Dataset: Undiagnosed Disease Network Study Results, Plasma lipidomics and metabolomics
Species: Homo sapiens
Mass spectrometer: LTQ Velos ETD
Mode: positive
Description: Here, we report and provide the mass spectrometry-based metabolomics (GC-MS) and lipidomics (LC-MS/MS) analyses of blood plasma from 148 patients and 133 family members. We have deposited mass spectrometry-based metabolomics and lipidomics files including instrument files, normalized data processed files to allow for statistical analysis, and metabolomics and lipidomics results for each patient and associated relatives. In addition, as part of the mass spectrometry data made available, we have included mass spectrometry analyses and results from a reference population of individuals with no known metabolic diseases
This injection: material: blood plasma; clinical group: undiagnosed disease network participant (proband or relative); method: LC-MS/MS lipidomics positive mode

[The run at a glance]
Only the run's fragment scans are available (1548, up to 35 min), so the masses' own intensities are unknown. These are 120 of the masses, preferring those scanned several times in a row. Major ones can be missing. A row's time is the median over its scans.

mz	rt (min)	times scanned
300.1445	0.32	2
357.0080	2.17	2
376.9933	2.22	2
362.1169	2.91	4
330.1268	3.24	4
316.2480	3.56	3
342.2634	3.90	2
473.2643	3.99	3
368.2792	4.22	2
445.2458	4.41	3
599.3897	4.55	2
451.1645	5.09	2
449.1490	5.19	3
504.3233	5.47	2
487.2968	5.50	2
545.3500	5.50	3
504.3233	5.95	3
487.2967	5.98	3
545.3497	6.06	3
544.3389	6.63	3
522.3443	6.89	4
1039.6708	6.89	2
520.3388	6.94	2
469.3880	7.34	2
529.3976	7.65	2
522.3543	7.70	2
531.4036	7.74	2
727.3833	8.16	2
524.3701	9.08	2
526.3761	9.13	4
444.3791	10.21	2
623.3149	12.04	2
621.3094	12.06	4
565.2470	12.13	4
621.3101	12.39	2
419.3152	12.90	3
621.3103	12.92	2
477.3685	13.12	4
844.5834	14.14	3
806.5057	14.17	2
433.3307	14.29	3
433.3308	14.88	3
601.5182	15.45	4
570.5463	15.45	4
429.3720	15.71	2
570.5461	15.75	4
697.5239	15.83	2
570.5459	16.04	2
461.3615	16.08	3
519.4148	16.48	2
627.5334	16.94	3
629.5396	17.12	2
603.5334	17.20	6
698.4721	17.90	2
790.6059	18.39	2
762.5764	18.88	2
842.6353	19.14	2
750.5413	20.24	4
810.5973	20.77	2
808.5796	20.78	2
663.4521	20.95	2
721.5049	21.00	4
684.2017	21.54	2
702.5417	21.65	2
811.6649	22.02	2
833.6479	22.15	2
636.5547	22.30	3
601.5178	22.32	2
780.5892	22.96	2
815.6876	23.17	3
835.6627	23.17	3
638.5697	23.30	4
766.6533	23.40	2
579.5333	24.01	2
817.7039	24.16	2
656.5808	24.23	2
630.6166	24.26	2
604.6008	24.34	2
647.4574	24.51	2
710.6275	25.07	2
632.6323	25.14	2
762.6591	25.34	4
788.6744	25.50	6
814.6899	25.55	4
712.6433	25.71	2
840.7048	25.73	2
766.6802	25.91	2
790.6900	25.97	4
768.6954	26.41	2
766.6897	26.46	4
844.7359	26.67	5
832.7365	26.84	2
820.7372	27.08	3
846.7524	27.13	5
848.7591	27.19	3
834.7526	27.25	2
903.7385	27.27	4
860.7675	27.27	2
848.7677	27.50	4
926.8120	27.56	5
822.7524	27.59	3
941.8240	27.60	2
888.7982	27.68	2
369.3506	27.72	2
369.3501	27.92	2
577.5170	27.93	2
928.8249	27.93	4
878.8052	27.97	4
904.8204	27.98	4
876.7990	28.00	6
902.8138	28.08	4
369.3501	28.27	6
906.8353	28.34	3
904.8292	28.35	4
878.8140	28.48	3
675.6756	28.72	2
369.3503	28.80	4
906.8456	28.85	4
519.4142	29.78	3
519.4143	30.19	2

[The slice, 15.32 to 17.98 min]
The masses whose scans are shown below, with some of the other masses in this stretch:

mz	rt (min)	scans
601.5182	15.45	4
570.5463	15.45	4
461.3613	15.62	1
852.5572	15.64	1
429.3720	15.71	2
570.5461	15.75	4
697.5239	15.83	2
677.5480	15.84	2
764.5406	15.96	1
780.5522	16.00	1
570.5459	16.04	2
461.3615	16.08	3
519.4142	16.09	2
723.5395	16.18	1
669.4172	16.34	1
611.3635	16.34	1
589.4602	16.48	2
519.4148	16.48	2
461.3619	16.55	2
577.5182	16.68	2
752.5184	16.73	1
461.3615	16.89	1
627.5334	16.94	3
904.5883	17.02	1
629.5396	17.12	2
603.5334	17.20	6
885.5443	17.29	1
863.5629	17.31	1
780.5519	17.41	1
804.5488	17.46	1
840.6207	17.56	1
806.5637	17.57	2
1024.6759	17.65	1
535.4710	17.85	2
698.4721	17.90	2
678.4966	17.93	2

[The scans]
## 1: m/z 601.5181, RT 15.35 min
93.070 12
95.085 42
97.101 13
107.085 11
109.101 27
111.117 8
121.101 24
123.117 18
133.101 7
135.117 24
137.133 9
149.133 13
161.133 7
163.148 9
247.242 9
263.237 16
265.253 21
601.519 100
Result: C39H69O4+; most likely C39H70O5 as [M+H-H2O]+. No structure assigned.
Annotated peaks:
- m/z 93.070 C7H9+
- m/z 95.085 C7H11+
- m/z 97.101 C7H13+
- m/z 107.085 C8H11+
- m/z 109.101 C8H13+
- m/z 111.117 C8H15+
- m/z 121.101 C9H13+
- m/z 123.117 C9H15+
- m/z 133.101 C10H13+
- m/z 135.117 C10H15+
- m/z 137.133 C10H17+
- m/z 149.133 C11H17+
- m/z 161.133 C12H17+
- m/z 163.148 C12H19+
- m/z 247.242 C18H31+
- m/z 263.237 C18H31O+
- m/z 265.253 C18H33O+
- m/z 601.519 C39H69O4+ (precursor)

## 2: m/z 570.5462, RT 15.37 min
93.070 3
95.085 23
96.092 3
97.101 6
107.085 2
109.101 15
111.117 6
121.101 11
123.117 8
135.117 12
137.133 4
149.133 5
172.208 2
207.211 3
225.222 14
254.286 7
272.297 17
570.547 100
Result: Fragments with one fitting formula: 149.133 C11H17+, 137.133 C10H17+, 135.117 C10H15+, 123.117 C9H15+, 121.101 C9H13+, 111.117 C8H15+, 109.101 C8H13+, 107.085 C8H11+, 97.101 C7H13+, 95.085 C7H11+, 93.070 C7H9+.

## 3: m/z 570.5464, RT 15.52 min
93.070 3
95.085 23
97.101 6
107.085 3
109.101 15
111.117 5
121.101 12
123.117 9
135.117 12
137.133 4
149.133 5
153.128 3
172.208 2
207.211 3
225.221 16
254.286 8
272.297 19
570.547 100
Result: Fragments with one fitting formula: 153.128 C10H17O+, 149.133 C11H17+, 137.133 C10H17+, 135.117 C10H15+, 123.117 C9H15+, 121.101 C9H13+, 111.117 C8H15+, 109.101 C8H13+, 107.085 C8H11+, 97.101 C7H13+, 95.085 C7H11+, 93.070 C7H9+.

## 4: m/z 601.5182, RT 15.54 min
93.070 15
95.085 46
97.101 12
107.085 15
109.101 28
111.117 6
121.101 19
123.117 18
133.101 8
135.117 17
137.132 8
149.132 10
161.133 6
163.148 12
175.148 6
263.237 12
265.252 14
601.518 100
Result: C39H69O4+; most likely C39H70O5 as [M+H-H2O]+. No structure assigned.
Annotated peaks:
- m/z 93.070 C7H9+
- m/z 95.085 C7H11+
- m/z 97.101 C7H13+
- m/z 107.085 C8H11+
- m/z 109.101 C8H13+
- m/z 111.117 C8H15+
- m/z 121.101 C9H13+
- m/z 123.117 C9H15+
- m/z 133.101 C10H13+
- m/z 135.117 C10H15+
- m/z 137.132 C10H17+
- m/z 149.132 C11H17+
- m/z 161.133 C12H17+
- m/z 163.148 C12H19+
- m/z 175.148 C13H19+
- m/z 263.237 C18H31O+
- m/z 265.252 C18H33O+
- m/z 601.518 C39H69O4+ (precursor)

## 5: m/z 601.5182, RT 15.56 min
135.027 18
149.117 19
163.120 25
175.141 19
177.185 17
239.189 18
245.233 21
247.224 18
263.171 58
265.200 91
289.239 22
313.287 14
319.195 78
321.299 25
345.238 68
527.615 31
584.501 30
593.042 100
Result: Tentative composition C39H69O4+. Much of the strong signal is not assigned to this ion.

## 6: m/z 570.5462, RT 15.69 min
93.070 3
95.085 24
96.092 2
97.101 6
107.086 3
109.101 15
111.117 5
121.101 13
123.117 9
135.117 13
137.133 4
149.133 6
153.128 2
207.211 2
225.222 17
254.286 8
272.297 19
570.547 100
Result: Fragments with one fitting formula: 153.128 C10H17O+, 149.133 C11H17+, 137.133 C10H17+, 135.117 C10H15+, 123.117 C9H15+, 121.101 C9H13+, 111.117 C8H15+, 109.101 C8H13+, 107.086 C8H11+, 97.101 C7H13+, 95.085 C7H11+, 93.070 C7H9+.

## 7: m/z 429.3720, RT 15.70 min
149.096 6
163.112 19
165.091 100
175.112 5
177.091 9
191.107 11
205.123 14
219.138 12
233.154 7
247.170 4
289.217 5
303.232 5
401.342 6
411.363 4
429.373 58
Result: The ion is C29H49O2+.
Annotated peaks:
- m/z 149.096 C10H13O+
- m/z 163.112 C11H15O+
- m/z 165.091 C10H13O2+
- m/z 175.112 C12H15O+
- m/z 177.091 C11H13O2+
- m/z 191.107 C12H15O2+
- m/z 205.123 C13H17O2+
- m/z 219.138 C14H19O2+
- m/z 233.154 C15H21O2+
- m/z 247.170 C16H23O2+
- m/z 289.217 C19H29O2+
- m/z 303.232 C20H31O2+
- m/z 401.342 C27H45O2+
- m/z 411.363 C29H47O+
- m/z 429.373 C29H49O2+ (precursor)

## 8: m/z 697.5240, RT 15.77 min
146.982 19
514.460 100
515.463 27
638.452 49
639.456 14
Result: [M+Na]+ of SM 32:1;O2, C37H75N2O6P.
Annotated peaks:
- m/z 146.982 C2H5NaO4P+
- m/z 638.452 C34H66NNaO6P+

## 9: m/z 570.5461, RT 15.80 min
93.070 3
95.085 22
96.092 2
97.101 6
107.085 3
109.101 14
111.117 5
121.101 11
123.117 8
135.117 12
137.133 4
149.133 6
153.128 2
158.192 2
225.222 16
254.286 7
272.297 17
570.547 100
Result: Fragments with one fitting formula: 153.128 C10H17O+, 149.133 C11H17+, 137.133 C10H17+, 135.117 C10H15+, 123.117 C9H15+, 121.101 C9H13+, 111.117 C8H15+, 109.101 C8H13+, 107.085 C8H11+, 97.101 C7H13+, 95.085 C7H11+, 93.070 C7H9+.

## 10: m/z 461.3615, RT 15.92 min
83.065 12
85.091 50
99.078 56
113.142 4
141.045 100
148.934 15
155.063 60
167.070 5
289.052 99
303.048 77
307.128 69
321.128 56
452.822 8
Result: The ion is C29H49O4+. A better scan would help confirm this. Much of the strong signal is not assigned to this ion.

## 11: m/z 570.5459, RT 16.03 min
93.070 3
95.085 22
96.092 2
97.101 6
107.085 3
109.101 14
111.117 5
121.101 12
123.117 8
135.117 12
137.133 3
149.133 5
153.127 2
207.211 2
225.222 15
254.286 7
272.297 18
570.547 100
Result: Fragments with one fitting formula: 149.133 C11H17+, 137.133 C10H17+, 135.117 C10H15+, 123.117 C9H15+, 121.101 C9H13+, 111.117 C8H15+, 109.101 C8H13+, 107.085 C8H11+, 97.101 C7H13+, 95.085 C7H11+, 93.070 C7H9+.

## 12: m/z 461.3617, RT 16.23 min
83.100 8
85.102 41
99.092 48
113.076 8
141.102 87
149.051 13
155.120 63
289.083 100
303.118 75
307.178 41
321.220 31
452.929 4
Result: Tentative composition C29H49O4+. A better scan would help confirm this. Much of the strong signal is not assigned to this ion.

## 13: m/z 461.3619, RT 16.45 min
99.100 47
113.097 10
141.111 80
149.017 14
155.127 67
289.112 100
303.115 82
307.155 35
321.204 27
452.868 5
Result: Tentative composition C29H49O4+. A better scan would help confirm this. Much of the strong signal is not assigned to this ion.

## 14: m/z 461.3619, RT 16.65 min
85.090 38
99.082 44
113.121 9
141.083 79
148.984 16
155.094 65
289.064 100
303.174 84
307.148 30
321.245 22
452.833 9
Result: Tentative composition C29H49O4+. A better scan would help confirm this. Much of the strong signal is not assigned to this ion.

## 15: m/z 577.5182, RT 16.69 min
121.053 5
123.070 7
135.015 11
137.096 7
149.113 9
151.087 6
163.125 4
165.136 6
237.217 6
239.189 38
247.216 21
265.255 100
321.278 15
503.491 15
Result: Tentative composition C37H69O4+. A better scan would help confirm this. Much of the strong signal is not assigned to this ion.

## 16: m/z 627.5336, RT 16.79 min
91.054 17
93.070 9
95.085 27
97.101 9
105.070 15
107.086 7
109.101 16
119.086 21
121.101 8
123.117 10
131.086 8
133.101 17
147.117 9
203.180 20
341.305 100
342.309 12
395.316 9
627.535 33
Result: Tentative composition C41H71O4+.
Annotated peaks:
- m/z 91.054 C7H7+
- m/z 93.070 C7H9+
- m/z 95.085 C7H11+
- m/z 97.101 C7H13+
- m/z 105.070 C8H9+
- m/z 107.086 C8H11+
- m/z 109.101 C8H13+
- m/z 119.086 C9H11+
- m/z 121.101 C9H13+
- m/z 123.117 C9H15+
- m/z 131.086 C10H11+
- m/z 133.101 C10H13+
- m/z 147.117 C11H15+
- m/z 203.180 C15H23+
- m/z 341.305 C21H41O3+
- m/z 395.316 C24H43O4+
- m/z 627.535 C41H71O4+ (precursor)

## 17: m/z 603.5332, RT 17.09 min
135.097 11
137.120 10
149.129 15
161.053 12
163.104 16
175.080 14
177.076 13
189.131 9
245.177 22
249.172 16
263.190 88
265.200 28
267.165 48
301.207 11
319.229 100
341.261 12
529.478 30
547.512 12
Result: Tentative composition C39H71O4+.

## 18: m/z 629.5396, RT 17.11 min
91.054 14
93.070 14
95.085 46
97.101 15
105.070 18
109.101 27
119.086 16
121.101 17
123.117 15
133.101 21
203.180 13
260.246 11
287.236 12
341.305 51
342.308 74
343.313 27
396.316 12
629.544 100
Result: Tentative composition C41H71O4+. The selected precursor is its M+2 isotope peak.

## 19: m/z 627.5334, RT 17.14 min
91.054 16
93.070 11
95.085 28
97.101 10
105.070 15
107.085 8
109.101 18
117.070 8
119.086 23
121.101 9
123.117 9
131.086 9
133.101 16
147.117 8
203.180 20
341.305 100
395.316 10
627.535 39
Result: Tentative composition C41H71O4+.
Annotated peaks:
- m/z 91.054 C7H7+
- m/z 93.070 C7H9+
- m/z 95.085 C7H11+
- m/z 97.101 C7H13+
- m/z 105.070 C8H9+
- m/z 107.085 C8H11+
- m/z 109.101 C8H13+
- m/z 117.070 C9H9+
- m/z 119.086 C9H11+
- m/z 121.101 C9H13+
- m/z 123.117 C9H15+
- m/z 131.086 C10H11+
- m/z 133.101 C10H13+
- m/z 147.117 C11H15+
- m/z 203.180 C15H23+
- m/z 341.305 C21H41O3+
- m/z 395.316 C24H43O4+
- m/z 627.535 C41H71O4+ (precursor)

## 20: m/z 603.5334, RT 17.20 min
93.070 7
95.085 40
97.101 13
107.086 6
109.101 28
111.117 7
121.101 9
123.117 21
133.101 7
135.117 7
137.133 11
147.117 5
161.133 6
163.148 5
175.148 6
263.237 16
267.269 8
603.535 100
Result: C39H71O4+; most likely C39H72O5 as [M+H-H2O]+. No structure assigned.
Annotated peaks:
- m/z 93.070 C7H9+
- m/z 95.085 C7H11+
- m/z 97.101 C7H13+
- m/z 107.086 C8H11+
- m/z 109.101 C8H13+
- m/z 111.117 C8H15+
- m/z 121.101 C9H13+
- m/z 123.117 C9H15+
- m/z 133.101 C10H13+
- m/z 135.117 C10H15+
- m/z 137.133 C10H17+
- m/z 147.117 C11H15+
- m/z 161.133 C12H17+
- m/z 163.148 C12H19+
- m/z 175.148 C13H19+
- m/z 263.237 C18H31O+
- m/z 267.269 C18H35O+
- m/z 603.535 C39H71O4+ (precursor)

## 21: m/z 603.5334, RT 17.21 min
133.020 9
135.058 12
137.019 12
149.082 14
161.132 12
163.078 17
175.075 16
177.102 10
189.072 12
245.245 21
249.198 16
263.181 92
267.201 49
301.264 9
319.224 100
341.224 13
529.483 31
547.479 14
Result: Tentative composition C39H71O4+.

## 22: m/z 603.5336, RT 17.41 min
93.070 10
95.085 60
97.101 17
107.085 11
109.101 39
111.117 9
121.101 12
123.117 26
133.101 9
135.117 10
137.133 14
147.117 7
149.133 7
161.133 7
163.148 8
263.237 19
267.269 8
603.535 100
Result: C39H71O4+; most likely C39H72O5 as [M+H-H2O]+. No structure assigned.
Annotated peaks:
- m/z 93.070 C7H9+
- m/z 95.085 C7H11+
- m/z 97.101 C7H13+
- m/z 107.085 C8H11+
- m/z 109.101 C8H13+
- m/z 111.117 C8H15+
- m/z 121.101 C9H13+
- m/z 123.117 C9H15+
- m/z 133.101 C10H13+
- m/z 135.117 C10H15+
- m/z 137.133 C10H17+
- m/z 147.117 C11H15+
- m/z 149.133 C11H17+
- m/z 161.133 C12H17+
- m/z 163.148 C12H19+
- m/z 263.237 C18H31O+
- m/z 267.269 C18H35O+
- m/z 603.535 C39H71O4+ (precursor)

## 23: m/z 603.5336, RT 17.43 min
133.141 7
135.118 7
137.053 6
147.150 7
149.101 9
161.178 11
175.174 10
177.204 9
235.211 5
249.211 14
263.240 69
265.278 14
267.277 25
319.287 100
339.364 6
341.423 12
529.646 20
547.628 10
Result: Tentative composition C39H71O4+.

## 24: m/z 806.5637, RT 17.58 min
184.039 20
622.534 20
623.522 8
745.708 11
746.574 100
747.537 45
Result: Tentative composition C46H81NO8P+. A better scan would help confirm this.

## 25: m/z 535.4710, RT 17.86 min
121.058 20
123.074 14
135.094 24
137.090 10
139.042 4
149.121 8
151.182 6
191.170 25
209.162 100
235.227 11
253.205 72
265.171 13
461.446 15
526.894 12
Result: The ion is C34H63O4+. A better scan would help confirm this. Much of the strong signal is not assigned to this ion.

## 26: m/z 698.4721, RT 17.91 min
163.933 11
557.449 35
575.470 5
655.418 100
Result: C36H70NNaO8P+; most likely C36H70NO8P as [M+Na]+. No structure assigned. A better scan would help confirm this.

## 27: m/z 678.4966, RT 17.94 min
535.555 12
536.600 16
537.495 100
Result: Likely inorganic or metal-containing ion. A better scan would help confirm this.

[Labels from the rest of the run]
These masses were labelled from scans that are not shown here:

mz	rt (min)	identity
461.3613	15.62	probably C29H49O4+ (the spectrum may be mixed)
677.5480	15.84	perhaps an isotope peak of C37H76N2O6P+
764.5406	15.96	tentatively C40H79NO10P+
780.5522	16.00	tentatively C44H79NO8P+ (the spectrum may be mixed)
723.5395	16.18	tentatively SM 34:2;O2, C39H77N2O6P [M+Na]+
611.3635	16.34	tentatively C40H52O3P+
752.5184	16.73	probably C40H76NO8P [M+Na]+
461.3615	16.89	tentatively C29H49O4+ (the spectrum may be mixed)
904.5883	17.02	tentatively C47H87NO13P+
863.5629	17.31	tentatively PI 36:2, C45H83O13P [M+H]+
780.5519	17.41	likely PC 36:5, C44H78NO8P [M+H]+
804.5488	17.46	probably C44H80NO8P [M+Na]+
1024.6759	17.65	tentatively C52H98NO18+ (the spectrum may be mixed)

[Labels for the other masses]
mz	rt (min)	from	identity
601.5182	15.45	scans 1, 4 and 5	probably C39H70O5 [M+H-H2O]+
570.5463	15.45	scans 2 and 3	no label
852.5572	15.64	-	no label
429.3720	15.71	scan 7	C29H49O2+
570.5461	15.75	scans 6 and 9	no label
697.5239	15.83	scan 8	SM 32:1;O2, C37H75N2O6P [M+Na]+
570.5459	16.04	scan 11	no label
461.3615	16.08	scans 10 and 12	probably C29H49O4+ (the spectrum may be mixed)
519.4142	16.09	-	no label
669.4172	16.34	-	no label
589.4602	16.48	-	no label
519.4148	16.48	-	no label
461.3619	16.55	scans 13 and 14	tentatively C29H49O4+ (the spectrum may be mixed)
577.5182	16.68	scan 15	tentatively C37H69O4+ (the spectrum may be mixed)
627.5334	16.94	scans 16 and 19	tentatively C41H71O4+
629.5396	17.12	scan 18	perhaps an isotope peak of C41H71O4+
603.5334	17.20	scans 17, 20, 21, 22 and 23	probably C39H72O5 [M+H-H2O]+
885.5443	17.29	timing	probably [M+Na]+ of the molecule that gives 863.5629 (tentatively PI 36:2)
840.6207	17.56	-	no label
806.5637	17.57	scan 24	tentatively C46H81NO8P+
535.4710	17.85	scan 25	probably C34H63O4+ (the spectrum may be mixed)
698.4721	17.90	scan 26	probably C36H70NO8P [M+Na]+
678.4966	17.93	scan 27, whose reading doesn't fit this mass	no label

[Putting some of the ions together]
- At 17.31 min, 2 masses probably come from one molecule, tentatively PI 36:2 (C45H83O13P): 863.5629 [M+H]+ and 885.5443 [M+Na]+.